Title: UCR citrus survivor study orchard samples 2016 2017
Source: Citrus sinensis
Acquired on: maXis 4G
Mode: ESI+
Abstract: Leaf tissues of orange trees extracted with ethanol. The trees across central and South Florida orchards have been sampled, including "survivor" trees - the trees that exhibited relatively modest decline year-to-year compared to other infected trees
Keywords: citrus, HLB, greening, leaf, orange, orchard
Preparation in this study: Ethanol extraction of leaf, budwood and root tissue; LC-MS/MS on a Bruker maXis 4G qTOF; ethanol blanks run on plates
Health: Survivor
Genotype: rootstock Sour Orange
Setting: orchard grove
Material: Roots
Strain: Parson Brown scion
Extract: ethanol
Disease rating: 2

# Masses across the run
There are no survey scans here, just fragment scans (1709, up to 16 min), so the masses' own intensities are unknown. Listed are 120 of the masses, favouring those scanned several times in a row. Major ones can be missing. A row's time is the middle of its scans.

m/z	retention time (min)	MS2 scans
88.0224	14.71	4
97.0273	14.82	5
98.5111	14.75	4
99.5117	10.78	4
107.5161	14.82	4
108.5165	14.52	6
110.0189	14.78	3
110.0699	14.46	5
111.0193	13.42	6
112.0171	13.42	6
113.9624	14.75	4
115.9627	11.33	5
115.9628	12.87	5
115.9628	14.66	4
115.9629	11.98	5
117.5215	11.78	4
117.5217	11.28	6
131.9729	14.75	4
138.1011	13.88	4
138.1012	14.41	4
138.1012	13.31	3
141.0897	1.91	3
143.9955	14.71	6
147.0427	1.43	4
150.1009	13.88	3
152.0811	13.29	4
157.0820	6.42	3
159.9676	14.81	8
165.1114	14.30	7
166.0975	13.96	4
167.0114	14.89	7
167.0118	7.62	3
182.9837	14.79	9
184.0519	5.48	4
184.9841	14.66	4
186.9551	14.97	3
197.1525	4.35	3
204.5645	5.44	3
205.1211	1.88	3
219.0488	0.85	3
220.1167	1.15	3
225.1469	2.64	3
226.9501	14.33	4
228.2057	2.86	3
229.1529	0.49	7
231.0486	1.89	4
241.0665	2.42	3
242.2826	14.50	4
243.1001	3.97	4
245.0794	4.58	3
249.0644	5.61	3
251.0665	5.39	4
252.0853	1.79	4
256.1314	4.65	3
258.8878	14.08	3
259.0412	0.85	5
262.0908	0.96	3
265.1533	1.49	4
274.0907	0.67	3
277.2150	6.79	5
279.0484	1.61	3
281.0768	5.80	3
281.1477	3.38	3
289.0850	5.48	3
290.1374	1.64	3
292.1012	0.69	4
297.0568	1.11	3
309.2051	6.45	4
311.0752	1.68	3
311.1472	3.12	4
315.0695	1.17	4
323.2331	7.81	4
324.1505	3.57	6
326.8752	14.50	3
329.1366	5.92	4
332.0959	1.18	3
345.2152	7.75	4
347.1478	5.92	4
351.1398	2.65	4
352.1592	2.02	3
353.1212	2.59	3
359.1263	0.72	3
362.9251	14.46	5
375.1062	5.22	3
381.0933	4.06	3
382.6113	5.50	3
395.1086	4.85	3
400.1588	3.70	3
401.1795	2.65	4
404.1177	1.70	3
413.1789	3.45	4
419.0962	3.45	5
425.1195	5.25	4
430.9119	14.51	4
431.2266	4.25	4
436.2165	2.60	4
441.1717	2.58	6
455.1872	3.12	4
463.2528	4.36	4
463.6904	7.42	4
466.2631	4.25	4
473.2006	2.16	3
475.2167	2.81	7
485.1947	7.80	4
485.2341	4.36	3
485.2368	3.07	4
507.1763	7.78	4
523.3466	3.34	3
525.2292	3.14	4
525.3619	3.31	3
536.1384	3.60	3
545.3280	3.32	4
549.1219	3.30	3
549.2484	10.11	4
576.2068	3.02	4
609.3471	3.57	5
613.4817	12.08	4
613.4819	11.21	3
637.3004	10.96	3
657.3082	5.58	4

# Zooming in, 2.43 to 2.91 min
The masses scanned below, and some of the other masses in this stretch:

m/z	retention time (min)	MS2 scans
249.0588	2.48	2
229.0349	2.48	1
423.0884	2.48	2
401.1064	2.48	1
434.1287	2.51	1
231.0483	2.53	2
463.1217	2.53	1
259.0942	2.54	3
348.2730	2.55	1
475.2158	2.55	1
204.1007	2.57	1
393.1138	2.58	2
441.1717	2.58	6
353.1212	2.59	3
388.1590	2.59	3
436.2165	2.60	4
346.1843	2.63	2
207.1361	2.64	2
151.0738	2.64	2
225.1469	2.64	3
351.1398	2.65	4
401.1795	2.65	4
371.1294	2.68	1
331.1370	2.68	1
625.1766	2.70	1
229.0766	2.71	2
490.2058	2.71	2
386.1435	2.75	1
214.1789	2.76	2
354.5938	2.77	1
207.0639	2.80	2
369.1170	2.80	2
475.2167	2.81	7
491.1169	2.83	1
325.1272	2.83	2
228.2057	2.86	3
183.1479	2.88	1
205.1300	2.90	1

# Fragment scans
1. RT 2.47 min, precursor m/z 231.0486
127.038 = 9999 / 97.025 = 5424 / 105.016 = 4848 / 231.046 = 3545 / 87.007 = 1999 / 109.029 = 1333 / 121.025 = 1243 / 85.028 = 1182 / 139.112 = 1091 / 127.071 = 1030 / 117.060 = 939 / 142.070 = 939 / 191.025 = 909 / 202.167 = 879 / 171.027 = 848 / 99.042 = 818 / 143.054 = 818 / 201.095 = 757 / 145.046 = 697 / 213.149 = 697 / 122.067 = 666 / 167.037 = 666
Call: Tentative composition C9H11O7+.

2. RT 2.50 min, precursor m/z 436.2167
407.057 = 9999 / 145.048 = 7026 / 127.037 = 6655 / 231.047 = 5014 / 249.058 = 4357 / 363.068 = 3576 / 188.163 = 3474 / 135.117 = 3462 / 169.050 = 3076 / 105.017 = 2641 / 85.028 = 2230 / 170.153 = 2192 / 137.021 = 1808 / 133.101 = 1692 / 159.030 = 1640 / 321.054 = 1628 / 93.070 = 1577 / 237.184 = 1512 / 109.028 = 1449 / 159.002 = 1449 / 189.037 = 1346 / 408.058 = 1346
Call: The ion is C19H34NO10+. A better scan would help confirm this. Estimated probability 0.96.
Peaks: 85.028: C4H5O2+ | 93.070: C7H9+ | 105.017: C3H5O4+ | 109.028: C6H5O2+ | 133.101: C10H13+ | 135.117: C10H15+ | 145.048: C6H9O4+ | 159.030: C9H5NO2+• | 169.050: C11H7NO+• | 170.153: C10H20NO+ | 188.163: C10H22NO2+ | 231.047: C9H11O7+ | 237.184: C15H25O2+ | 249.058: C9H13O8+

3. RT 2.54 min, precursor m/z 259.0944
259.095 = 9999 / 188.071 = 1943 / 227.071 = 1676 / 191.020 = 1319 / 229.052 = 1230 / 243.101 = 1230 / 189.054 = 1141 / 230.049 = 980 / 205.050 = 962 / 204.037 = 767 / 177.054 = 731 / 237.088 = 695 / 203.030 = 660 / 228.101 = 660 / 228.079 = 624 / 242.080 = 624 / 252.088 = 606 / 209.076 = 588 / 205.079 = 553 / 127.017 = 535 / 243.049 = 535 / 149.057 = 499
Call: The ion is C15H15O4+. A better scan would help confirm this.

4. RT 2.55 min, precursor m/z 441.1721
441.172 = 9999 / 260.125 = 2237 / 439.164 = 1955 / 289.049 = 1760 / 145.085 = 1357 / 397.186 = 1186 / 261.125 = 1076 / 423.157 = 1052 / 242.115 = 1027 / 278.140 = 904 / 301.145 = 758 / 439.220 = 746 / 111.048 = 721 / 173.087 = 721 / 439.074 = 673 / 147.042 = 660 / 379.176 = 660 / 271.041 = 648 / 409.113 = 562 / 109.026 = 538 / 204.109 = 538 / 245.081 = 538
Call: Tentative composition C19H30NaO10+. A better scan would help confirm this.

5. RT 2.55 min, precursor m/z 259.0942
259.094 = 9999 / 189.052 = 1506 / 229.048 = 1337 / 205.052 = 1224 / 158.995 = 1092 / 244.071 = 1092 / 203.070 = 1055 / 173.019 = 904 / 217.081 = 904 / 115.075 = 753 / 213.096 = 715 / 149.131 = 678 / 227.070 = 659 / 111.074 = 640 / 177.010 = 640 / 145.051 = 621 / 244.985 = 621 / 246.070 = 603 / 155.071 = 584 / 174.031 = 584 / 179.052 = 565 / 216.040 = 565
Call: The ion is C15H15O4+. A better scan would help confirm this.

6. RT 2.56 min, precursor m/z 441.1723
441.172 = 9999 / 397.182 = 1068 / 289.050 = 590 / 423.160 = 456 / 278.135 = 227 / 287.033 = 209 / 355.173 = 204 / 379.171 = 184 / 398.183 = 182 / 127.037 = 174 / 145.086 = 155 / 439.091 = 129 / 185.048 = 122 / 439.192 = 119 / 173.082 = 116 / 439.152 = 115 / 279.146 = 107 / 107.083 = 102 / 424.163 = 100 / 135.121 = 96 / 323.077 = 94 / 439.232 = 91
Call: Tentative composition C19H30NaO10+. A better scan would help confirm this. Estimated probability 0.79.
Peaks: 289.050: C9H14NaO9+ | 355.173: C18H27O7+ | 379.171: C18H28NaO7+ | 397.182: C18H30NaO8+ | 423.160: C19H28NaO9+ | 441.172: C19H30NaO10+ (precursor)

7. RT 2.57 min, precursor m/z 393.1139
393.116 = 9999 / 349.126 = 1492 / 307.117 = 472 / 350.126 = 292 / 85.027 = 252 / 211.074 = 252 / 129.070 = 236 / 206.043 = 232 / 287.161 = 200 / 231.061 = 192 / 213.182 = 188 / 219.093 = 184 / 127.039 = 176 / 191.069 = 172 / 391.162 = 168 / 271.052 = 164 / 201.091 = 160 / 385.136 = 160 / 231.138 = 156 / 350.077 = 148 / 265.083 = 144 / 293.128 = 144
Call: Losses from the precursor: C6H10O5 to 231.061. Small ions: 127.039 C6H7O3+, 85.027 C4H5O2+. No formula scored well. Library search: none.

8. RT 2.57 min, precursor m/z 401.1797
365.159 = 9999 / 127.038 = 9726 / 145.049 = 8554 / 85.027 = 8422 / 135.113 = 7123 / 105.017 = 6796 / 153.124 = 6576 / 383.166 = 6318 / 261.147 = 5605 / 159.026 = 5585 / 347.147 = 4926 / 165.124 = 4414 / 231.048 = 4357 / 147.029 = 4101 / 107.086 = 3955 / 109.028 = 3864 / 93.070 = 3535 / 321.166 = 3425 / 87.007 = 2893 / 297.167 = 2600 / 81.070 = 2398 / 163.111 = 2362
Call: Losses from the precursor: 3 H2O to 347.147. Tentative formulas, best first: C20H25N4O5+, score 0.64. The first would be C20H24N4O5 as [M+H]+. Assuming C20H25N4O5+: fragments: 365.159 C20H21N4O3+, 347.147 C20H19N4O2+, 261.147 C16H21O3+, 163.111 C11H15O+, 127.038 C6H7O3+, 109.028 C6H5O2+, 107.086 C8H11+, 105.017 C3H5O4+, 87.007 C3H3O3+, 85.027 C4H5O2+, 81.070 C6H9+. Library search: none.

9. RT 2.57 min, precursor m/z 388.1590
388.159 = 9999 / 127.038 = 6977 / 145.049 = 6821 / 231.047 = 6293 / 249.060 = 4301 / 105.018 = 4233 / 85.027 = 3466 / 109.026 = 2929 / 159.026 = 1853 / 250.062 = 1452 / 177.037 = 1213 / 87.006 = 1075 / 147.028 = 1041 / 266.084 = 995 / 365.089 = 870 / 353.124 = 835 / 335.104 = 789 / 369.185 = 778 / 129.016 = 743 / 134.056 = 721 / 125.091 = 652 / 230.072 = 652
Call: Tentative composition C17H26NO9+. Estimated probability 0.60.
Peaks: 85.027: C4H5O2+ | 105.018: C3H5O4+ | 127.038: C6H7O3+ | 129.016: C5H5O4+ | 145.049: C6H9O4+ | 147.028: C5H7O5+ | 266.084: C9H16NO8+ | 388.159: C17H26NO9+ (precursor)

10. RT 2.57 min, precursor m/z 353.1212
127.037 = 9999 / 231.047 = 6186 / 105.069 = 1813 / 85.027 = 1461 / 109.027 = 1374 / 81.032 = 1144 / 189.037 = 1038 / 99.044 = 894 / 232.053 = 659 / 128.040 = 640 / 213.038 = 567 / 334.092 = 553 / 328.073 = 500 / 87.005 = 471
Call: Likely formula C17H20O8 ([M+H]+, ion C17H21O8+). Estimated probability 0.72.
Peaks: 81.032: C5H5O+ | 85.027: C4H5O2+ | 99.044: C5H7O2+ | 105.069: C8H9+ | 109.027: C6H5O2+ | 127.037: C6H7O3+ | 189.037: C7H9O6+ | 213.038: C9H9O6+ | 231.047: C9H11O7+

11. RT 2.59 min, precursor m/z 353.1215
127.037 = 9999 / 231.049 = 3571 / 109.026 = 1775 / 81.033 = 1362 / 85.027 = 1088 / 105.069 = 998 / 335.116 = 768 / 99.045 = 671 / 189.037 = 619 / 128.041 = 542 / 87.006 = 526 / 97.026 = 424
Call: Likely formula C17H20O8 ([M+H]+, ion C17H21O8+). Estimated probability 0.73.
Peaks: 81.033: C5H5O+ | 85.027: C4H5O2+ | 105.069: C8H9+ | 127.037: C6H7O3+ | 189.037: C7H9O6+ | 231.049: C9H11O7+

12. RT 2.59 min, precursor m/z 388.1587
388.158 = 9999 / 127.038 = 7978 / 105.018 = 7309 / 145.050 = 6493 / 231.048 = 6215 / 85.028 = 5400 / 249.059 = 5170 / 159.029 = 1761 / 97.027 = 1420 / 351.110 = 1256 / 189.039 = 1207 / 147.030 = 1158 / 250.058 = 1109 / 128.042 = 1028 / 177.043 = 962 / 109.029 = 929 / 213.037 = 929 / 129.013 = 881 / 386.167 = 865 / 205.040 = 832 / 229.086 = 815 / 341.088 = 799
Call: The ion is C17H26NO9+. Estimated probability 0.92.
Peaks: 85.028: C4H5O2+ | 97.027: C5H5O2+ | 105.018: C3H5O4+ | 127.038: C6H7O3+ | 213.037: C9H9O6+ | 231.048: C9H11O7+ | 249.059: C9H13O8+ | 388.158: C17H26NO9+ (precursor)

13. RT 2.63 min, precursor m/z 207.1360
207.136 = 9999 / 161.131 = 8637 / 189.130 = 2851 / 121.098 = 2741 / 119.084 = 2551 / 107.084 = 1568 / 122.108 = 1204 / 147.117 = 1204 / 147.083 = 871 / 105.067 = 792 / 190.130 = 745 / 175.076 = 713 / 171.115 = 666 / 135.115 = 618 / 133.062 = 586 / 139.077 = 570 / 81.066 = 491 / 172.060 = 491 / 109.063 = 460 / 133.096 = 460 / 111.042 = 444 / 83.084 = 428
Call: The ion is C13H19O2+. Estimated probability 0.94.
Peaks: 109.063: C7H9O+ | 119.084: C9H11+ | 135.115: C10H15+ | 161.131: C12H17+ | 171.115: C13H15+ | 207.136: C13H19O2+ (precursor)

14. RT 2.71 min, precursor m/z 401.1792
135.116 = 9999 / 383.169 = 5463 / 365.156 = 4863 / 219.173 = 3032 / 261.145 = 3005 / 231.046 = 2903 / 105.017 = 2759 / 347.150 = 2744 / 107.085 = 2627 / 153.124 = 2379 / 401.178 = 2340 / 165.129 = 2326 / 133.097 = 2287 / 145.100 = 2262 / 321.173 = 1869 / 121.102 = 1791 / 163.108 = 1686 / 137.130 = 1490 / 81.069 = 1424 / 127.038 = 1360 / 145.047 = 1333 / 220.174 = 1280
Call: Tentative composition C19H29O9+. A better scan would help confirm this.

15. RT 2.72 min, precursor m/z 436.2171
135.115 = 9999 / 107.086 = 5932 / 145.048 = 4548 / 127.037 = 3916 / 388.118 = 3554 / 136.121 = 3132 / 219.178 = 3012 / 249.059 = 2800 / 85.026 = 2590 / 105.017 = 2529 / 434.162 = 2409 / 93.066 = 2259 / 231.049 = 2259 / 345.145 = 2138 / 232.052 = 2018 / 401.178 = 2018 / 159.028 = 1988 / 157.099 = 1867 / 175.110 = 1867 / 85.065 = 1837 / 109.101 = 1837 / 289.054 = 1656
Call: The ion is C19H34NO10+. A better scan would help confirm this.

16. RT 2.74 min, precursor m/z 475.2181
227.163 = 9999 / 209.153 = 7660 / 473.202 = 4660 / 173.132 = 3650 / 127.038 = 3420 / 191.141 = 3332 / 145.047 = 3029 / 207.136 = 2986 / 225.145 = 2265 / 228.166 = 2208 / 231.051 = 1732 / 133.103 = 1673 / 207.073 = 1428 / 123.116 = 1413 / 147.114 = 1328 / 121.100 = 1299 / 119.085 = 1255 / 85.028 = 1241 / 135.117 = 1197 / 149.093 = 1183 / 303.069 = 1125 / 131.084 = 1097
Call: Small ions: 131.084 C10H11+, 127.038 C6H7O3+, 123.116 C9H15+, 121.100 C9H13+, 119.085 C9H11+, 85.028 C4H5O2+. No formula scored well. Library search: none.

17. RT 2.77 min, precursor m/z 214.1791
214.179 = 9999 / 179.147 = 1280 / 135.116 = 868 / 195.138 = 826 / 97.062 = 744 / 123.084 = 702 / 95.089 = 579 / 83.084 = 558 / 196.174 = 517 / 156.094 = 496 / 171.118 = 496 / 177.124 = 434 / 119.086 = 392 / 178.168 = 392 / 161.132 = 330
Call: The ion is C12H24NO2+.

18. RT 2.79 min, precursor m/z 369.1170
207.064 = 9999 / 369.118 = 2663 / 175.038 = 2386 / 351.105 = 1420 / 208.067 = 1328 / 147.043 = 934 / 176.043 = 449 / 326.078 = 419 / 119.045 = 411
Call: The ion is C17H21O9+. Estimated probability 1.00. Likely class: Cinnamic acids and derivatives.
Peaks: 147.043: C9H7O2+ | 175.038: C10H7O3+ | 207.064: C11H11O4+ | 351.105: C17H19O8+ | 369.118: C17H21O9+ (precursor)

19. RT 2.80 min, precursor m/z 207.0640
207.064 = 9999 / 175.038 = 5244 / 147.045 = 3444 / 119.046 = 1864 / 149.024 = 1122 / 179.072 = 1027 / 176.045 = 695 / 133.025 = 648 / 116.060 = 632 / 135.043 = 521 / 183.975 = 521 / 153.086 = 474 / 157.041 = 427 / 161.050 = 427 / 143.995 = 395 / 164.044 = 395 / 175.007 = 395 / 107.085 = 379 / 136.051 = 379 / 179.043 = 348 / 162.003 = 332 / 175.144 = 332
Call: The ion is C11H11O4+. A better scan would help confirm this.

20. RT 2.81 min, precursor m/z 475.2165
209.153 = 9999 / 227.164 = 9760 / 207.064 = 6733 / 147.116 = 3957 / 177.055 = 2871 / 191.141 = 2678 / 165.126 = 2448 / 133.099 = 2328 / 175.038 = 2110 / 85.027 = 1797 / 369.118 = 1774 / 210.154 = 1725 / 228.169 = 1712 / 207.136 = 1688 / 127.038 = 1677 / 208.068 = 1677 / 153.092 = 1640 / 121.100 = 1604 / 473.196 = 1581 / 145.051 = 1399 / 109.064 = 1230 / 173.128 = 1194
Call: Likely formula C22H34O11 ([M+H]+, ion C22H35O11+). Estimated probability 0.86.
Peaks: 85.027: C4H5O2+ | 109.064: C7H9O+ | 121.100: C9H13+ | 127.038: C6H7O3+ | 133.099: C10H13+ | 147.116: C11H15+ | 165.126: C11H17O+ | 175.038: C10H7O3+ | 191.141: C13H19O+ | 207.064: C11H11O4+ | 207.136: C13H19O2+ | 209.153: C13H21O2+

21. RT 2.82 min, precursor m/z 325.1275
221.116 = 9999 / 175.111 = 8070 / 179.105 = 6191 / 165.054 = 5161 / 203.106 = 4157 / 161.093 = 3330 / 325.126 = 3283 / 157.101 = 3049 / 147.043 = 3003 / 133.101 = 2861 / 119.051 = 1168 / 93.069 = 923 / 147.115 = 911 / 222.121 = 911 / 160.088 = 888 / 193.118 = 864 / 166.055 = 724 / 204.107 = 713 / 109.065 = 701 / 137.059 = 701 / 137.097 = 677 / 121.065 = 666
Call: Likely formula C16H20O7 ([M+H]+, ion C16H21O7+). Estimated probability 0.82.
Peaks: 93.069: C7H9+ | 109.065: C7H9O+ | 133.101: C10H13+ | 137.059: C8H9O2+ | 147.043: C9H7O2+ | 147.115: C11H15+ | 157.101: C12H13+ | 165.054: C9H9O3+ | 179.105: C11H15O2+ | 203.106: C13H15O2+ | 221.116: C13H17O3+ | 325.126: C16H21O7+ (precursor)

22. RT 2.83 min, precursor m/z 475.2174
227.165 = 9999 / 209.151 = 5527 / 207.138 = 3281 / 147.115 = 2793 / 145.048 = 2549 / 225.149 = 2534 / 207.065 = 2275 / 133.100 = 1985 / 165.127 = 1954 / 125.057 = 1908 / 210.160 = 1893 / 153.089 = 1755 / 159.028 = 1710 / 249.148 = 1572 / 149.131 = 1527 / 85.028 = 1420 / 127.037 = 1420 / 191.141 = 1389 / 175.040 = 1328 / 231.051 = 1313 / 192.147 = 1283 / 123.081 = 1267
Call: Small ions: 165.127 C11H17O+, 149.131 C11H17+, 147.115 C11H15+, 133.100 C10H13+, 85.028 C4H5O2+. No formula scored well. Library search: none.

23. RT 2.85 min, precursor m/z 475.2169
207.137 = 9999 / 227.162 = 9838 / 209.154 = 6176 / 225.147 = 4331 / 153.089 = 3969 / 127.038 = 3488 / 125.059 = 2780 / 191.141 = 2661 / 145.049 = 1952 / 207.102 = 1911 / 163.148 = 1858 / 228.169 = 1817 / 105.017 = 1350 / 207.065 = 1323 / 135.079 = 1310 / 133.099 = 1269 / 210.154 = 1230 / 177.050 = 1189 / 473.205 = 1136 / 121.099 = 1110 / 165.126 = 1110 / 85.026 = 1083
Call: Likely formula C22H34O11 ([M+H]+, ion C22H35O11+). Estimated probability 0.78.
Peaks: 105.017: C3H5O4+ | 125.059: C7H9O2+ | 127.038: C6H7O3+ | 135.079: C9H11O+ | 145.049: C6H9O4+ | 153.089: C9H13O2+ | 165.126: C11H17O+ | 191.141: C13H19O+ | 207.137: C13H19O2+ | 225.147: C13H21O3+ | 227.162: C13H23O3+

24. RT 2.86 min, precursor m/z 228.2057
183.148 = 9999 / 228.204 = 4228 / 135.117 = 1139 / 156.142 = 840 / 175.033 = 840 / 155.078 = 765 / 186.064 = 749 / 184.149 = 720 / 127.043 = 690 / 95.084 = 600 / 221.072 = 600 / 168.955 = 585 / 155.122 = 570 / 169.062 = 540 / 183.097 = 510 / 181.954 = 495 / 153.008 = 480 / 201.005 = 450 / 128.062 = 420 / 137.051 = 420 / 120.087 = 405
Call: Losses from the precursor: C2H7N to 183.148. Small ions: 95.084 C7H11+. No formula scored well. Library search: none.

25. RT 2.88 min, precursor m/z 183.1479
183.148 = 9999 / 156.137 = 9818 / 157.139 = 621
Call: Likely formula C10H18N2O ([M+H]+, ion C10H19N2O+). Estimated probability 0.96.
Peaks: 156.137: C9H18NO+ | 183.148: C10H19N2O+ (precursor)

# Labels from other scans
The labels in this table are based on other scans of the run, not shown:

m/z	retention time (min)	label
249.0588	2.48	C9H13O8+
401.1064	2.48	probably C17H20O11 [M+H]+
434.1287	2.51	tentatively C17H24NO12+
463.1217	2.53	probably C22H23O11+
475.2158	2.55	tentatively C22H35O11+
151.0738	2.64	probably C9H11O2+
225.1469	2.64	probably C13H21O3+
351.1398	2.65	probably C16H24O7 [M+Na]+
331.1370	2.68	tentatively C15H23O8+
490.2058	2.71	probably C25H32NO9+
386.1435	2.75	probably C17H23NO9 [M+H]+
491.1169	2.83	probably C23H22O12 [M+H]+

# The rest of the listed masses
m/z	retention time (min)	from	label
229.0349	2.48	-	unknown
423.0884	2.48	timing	probably [M+Na]+ of the molecule that gives 401.1064 (C17H20O11)
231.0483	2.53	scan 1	tentatively C9H11O7+
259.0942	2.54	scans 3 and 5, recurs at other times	probably C15H15O4+ (perhaps background, or a peak's tail)
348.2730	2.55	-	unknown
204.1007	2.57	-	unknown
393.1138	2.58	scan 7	unknown
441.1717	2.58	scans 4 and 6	tentatively C19H30NaO10+
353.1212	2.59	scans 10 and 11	probably C17H20O8 [M+H]+
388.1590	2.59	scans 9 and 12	tentatively C17H26NO9+
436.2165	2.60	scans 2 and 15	probably C19H34NO10+
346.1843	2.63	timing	probably [M+NH4]+ of the molecule that gives 351.1398 (C16H24O7)
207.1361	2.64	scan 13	C13H19O2+
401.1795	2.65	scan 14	tentatively C19H29O9+
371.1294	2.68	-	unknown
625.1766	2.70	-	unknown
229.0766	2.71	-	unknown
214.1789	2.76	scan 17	probably C12H24NO2+
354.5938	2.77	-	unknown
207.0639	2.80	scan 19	probably C11H11O4+
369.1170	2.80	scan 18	C17H21O9+
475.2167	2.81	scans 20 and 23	probably C22H34O11 [M+H]+
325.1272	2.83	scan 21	probably C16H20O7 [M+H]+
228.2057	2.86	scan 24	unknown
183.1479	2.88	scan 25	probably C10H18N2O [M+H]+
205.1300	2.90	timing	probably [M+Na]+ of the molecule that gives 183.1479 (C10H18N2O)

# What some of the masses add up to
- At 2.48 min, 2 masses probably come from one molecule, C17H20O11: 401.1064 [M+H]+ and 423.0884 [M+Na]+.
- At 2.65 min, 2 masses probably come from one molecule, C16H24O7: 351.1398 [M+Na]+ and 346.1843 [M+NH4]+.
- At 2.88 min, 2 masses probably come from one molecule, C10H18N2O: 183.1479 [M+H]+ and 205.1300 [M+Na]+.